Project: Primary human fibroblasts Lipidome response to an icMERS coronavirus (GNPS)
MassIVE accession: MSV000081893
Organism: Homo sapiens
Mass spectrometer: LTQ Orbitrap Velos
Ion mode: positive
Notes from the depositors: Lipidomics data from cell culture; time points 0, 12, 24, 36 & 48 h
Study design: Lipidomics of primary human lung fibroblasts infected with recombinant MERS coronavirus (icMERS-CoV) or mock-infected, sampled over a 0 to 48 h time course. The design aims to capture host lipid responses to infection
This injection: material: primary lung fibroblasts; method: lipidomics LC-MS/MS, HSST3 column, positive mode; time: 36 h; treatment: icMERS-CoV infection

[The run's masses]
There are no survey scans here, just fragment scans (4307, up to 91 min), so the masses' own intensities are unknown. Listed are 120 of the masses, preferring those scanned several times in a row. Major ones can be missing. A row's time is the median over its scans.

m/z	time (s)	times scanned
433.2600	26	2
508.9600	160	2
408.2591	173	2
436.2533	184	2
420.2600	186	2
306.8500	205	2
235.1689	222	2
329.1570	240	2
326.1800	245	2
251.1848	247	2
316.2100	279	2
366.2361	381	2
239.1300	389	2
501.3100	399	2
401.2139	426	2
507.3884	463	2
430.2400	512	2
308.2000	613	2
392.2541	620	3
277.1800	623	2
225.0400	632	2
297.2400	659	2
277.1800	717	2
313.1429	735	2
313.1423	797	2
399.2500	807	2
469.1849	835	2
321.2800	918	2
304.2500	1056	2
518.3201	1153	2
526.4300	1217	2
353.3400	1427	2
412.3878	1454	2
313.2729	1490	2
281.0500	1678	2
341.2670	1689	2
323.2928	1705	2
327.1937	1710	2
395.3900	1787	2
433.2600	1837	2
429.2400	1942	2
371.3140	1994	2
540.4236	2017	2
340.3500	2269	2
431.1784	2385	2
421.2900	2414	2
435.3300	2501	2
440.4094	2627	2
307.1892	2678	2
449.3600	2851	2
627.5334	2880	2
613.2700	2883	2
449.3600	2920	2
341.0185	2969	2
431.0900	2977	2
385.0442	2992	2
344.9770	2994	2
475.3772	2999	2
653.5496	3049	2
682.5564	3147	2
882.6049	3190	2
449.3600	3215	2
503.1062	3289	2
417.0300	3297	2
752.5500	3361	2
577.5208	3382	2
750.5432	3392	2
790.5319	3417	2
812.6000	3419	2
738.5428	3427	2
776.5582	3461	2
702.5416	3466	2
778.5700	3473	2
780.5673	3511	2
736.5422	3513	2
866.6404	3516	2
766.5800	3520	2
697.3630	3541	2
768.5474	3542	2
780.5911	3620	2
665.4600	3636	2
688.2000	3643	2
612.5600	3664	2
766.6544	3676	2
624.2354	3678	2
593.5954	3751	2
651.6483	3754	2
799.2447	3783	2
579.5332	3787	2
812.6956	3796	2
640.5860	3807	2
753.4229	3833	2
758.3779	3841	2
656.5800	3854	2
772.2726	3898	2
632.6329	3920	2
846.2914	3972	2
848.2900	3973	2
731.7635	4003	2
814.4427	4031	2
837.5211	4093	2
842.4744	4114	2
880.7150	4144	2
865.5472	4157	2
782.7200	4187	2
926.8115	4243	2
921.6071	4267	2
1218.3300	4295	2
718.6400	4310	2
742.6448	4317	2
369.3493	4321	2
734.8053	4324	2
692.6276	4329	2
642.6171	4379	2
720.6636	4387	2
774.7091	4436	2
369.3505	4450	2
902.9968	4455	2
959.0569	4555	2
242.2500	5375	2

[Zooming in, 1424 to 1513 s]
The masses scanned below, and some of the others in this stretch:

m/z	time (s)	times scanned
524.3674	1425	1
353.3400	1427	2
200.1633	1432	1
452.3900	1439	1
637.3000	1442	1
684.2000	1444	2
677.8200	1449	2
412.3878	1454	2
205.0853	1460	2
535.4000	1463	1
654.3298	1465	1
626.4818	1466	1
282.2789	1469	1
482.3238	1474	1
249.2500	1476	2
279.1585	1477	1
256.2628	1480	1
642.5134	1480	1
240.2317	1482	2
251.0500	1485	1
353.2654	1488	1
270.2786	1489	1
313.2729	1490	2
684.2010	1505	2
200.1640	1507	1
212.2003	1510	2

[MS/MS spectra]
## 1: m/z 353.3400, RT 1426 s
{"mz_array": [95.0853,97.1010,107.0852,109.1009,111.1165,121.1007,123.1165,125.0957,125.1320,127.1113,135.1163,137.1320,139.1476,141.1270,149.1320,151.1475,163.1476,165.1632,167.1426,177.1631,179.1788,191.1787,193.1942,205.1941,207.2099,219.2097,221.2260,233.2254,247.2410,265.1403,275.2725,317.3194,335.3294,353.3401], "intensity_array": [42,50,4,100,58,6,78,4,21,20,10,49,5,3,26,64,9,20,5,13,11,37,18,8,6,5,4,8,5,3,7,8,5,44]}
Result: C23H45O2+; most likely C23H44O2 as [M+H]+. No structure assigned. Estimated probability 0.93.
Fragment ions:
m/z 95.0853 C7H11+
m/z 97.1010 C7H13+
m/z 109.1009 C8H13+
m/z 111.1165 C8H15+
m/z 121.1007 C9H13+
m/z 123.1165 C9H15+
m/z 125.1320 C9H17+
m/z 127.1113 C8H15O+
m/z 135.1163 C10H15+
m/z 137.1320 C10H17+
m/z 139.1476 C10H19+
m/z 149.1320 C11H17+
m/z 151.1475 C11H19+
m/z 163.1476 C12H19+
m/z 165.1632 C12H21+
m/z 167.1426 C11H19O+
m/z 177.1631 C13H21+
m/z 179.1788 C13H23+
m/z 191.1787 C14H23+
m/z 193.1942 C14H25+
m/z 207.2099 C15H27+
m/z 221.2260 C16H29+
m/z 275.2725 C20H35+
m/z 317.3194 C23H41+ loss of 2 H2O
m/z 335.3294 C23H43O+ loss of H2O
m/z 353.3401 C23H45O2+ precursor

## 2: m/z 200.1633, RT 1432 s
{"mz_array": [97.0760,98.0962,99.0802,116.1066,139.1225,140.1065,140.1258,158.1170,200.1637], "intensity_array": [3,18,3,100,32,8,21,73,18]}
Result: C11H22NO2+; most likely C11H21NO2 as [M+H]+. No structure assigned. Estimated probability 0.74.
Fragment ions:
m/z 98.0962 C6H12N+
m/z 116.1066 C6H14NO+ loss of C5H8O
m/z 140.1065 C8H14NO+ loss of C3H8O
m/z 158.1170 C8H16NO2+ loss of C3H6
m/z 200.1637 C11H22NO2+ precursor

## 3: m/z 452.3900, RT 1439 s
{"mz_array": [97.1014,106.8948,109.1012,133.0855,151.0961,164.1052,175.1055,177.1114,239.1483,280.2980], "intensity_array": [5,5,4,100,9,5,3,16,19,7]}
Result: [M+NH4]+ of C24H50O6; a weak lead is CCCCCCCCCCCCCCOCCOCCOCCOCCOCCO or something close to it. Estimated probability 0.54.
Fragment ions:
m/z 97.1014 C7H13+
m/z 151.0961 C6H15O4+
m/z 164.1052 C10H14NO+
m/z 239.1483 C10H23O6+

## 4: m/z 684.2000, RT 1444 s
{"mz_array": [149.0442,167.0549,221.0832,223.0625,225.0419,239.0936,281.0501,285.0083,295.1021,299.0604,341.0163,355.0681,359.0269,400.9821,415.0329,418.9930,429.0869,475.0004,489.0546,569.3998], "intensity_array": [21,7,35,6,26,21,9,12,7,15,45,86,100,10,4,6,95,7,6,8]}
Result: Likely siloxane background ion. Estimated probability 0.95.

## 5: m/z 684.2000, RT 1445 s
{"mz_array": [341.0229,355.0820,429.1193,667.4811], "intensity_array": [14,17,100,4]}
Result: Likely siloxane background ion. A better scan would help confirm this. Estimated probability 0.93.

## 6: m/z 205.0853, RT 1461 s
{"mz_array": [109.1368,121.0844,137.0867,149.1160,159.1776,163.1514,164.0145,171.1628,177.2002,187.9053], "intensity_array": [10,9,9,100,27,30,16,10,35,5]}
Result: Composition C12H13O3+; not identified further. A better scan would help confirm this. Much of the strong signal is not assigned to this ion.

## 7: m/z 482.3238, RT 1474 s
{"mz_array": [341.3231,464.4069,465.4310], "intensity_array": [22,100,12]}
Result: Best ion formula, uncertain: C23H49NO7P+. Another ion of the same compound would help confirm this. Much of the strong signal is not assigned to this ion.

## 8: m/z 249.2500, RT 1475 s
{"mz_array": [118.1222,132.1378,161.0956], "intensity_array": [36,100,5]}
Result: Unassigned.

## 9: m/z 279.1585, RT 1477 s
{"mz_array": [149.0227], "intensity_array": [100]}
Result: [M+H]+ of Dibutyl phthalate (C16H22O4); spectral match. CCCCOC(=O)c1ccccc1C(=O)OCCCC A positional isomer or stereoisomer could give the same spectrum.
Fragment ions:
m/z 149.0227 C8H5O3+

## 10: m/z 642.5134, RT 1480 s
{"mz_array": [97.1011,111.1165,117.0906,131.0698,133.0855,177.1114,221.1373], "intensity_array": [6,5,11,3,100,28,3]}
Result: C33H72NO10+; most likely C33H68O10 as [M+NH4]+. No structure assigned. Estimated probability 0.99.
Fragment ions:
m/z 97.1011 C7H13+
m/z 111.1165 C8H15+
m/z 117.0906 C6H13O2+
m/z 133.0855 C6H13O3+
m/z 177.1114 C8H17O4+

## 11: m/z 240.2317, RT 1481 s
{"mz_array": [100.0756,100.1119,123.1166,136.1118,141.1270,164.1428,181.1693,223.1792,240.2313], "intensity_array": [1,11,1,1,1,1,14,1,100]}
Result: Best ion formula, uncertain: C15H30NO+.

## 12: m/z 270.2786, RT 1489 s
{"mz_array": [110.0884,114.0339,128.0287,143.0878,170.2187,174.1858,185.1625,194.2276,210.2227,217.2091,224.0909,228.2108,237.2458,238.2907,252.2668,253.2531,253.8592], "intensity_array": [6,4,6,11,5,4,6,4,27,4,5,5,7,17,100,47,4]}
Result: Composition C17H36NO+; not identified further. Estimated probability 0.93.
Fragment ions:
m/z 174.1858 C10H24NO+ loss of C7H12
m/z 210.2227 C14H28N+ loss of C3H8O
m/z 252.2668 C17H34N+ loss of H2O
m/z 253.2531 C17H33O+ loss of NH3

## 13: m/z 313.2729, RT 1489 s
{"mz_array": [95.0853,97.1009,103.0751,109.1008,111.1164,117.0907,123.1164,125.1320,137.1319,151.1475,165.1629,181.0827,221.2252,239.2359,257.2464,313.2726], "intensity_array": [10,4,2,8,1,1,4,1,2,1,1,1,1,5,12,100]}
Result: Probably MG 16:0, C19H38O4, as [M+H-H2O]+. Estimated probability 0.74.
Fragment ions:
m/z 95.0853 C7H11+
m/z 97.1009 C7H13+
m/z 103.0751 C5H11O2+
m/z 109.1008 C8H13+
m/z 111.1164 C8H15+
m/z 117.0907 C6H13O2+
m/z 123.1164 C9H15+
m/z 125.1320 C9H17+
m/z 137.1319 C10H17+
m/z 151.1475 C11H19+
m/z 165.1629 C12H21+
m/z 221.2252 C16H29+ loss of C3H8O3
m/z 239.2359 C16H31O+ loss of C3H6O2
m/z 257.2464 C16H33O2+ loss of C3H4O
m/z 313.2726 C19H37O3+ precursor

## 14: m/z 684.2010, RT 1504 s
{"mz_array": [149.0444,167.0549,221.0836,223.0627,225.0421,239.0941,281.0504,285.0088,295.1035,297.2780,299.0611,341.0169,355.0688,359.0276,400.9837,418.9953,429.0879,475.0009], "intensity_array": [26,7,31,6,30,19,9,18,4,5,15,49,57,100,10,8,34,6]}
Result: Likely siloxane background ion. Estimated probability 0.95.

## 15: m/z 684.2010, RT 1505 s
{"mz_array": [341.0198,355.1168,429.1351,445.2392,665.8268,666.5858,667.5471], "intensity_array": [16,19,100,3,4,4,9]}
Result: Likely siloxane background ion. A better scan would help confirm this. Estimated probability 0.93.

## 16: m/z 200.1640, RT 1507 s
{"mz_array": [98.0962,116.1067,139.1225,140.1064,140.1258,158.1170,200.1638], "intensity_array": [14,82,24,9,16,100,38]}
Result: C11H22NO2+; most likely C11H21NO2 as [M+H]+. No structure assigned. Estimated probability 0.74.
Fragment ions:
m/z 98.0962 C6H12N+
m/z 116.1067 C6H14NO+ loss of C5H8O
m/z 140.1064 C8H14NO+ loss of C3H8O
m/z 158.1170 C8H16NO2+ loss of C3H6
m/z 200.1638 C11H22NO2+ precursor

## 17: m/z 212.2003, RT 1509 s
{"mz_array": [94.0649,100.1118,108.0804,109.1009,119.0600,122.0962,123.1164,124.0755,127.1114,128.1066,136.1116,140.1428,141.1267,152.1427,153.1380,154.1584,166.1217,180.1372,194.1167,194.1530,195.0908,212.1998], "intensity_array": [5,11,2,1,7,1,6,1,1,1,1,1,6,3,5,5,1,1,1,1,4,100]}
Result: C13H26NO+; most likely C13H25NO as [M+H]+. No structure assigned. Estimated probability 0.75.
Fragment ions:
m/z 94.0649 C6H8N+
m/z 100.1118 C6H14N+
m/z 108.0804 C7H10N+
m/z 109.1009 C8H13+
m/z 123.1164 C9H15+ loss of C4H11NO
m/z 127.1114 C8H15O+ loss of C5H11N
m/z 128.1066 C7H14NO+ loss of C6H12
m/z 140.1428 C9H18N+ loss of C4H8O
m/z 141.1267 C9H17O+ loss of C4H9N
m/z 152.1427 C10H18N+ loss of C3H8O
m/z 154.1584 C10H20N+ loss of C3H6O
m/z 212.1998 C13H26NO+ precursor

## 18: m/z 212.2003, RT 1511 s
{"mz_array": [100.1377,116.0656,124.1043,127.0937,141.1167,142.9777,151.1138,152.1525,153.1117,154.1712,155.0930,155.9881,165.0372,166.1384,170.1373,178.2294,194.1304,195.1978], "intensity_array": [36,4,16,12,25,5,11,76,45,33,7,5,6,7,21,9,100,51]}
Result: Best ion formula, uncertain: C13H26NO+. A better scan would help confirm this. Much of the strong signal is not assigned to this ion.

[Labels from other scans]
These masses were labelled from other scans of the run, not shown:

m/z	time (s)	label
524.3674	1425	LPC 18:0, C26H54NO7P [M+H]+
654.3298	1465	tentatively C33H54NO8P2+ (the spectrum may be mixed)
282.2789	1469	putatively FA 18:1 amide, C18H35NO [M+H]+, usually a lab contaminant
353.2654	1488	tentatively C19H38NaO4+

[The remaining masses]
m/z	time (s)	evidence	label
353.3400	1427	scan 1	probably C23H44O2 [M+H]+
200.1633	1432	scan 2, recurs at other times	probably C11H21NO2 [M+H]+ (perhaps background, or a peak's tail)
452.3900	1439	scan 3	tentatively CCCCCCCCCCCCCCOCCOCCOCCOCCOCCO or an isomer, C24H50O6 [M+NH4]+, usually a lab contaminant
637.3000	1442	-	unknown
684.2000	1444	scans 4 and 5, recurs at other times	probably a siloxane background ion (perhaps background, or a peak's tail)
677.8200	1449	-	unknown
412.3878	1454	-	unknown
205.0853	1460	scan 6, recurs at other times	probably C12H13O3+ (the spectrum may be mixed) (perhaps background, or a peak's tail)
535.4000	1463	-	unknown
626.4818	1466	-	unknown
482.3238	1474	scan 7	tentatively C23H49NO7P+ (the spectrum may be mixed)
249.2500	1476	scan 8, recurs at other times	unknown (perhaps background, or a peak's tail)
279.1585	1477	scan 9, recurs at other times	putatively Dibutyl phthalate or an isomer, C16H22O4 [M+H]+, usually a lab contaminant (perhaps background, or a peak's tail)
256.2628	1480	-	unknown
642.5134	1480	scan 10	probably C33H68O10 [M+NH4]+
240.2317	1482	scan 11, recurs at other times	tentatively C15H30NO+ (perhaps background, or a peak's tail)
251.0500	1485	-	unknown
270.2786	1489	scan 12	C17H36NO+
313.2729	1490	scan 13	likely MG 16:0, C19H38O4 [M+H-H2O]+
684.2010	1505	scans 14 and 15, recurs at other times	probably a siloxane background ion (perhaps background, or a peak's tail)
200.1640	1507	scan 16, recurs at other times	probably C11H21NO2 [M+H]+ (perhaps background, or a peak's tail)
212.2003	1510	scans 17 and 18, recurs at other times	probably C13H25NO [M+H]+ (perhaps background, or a peak's tail)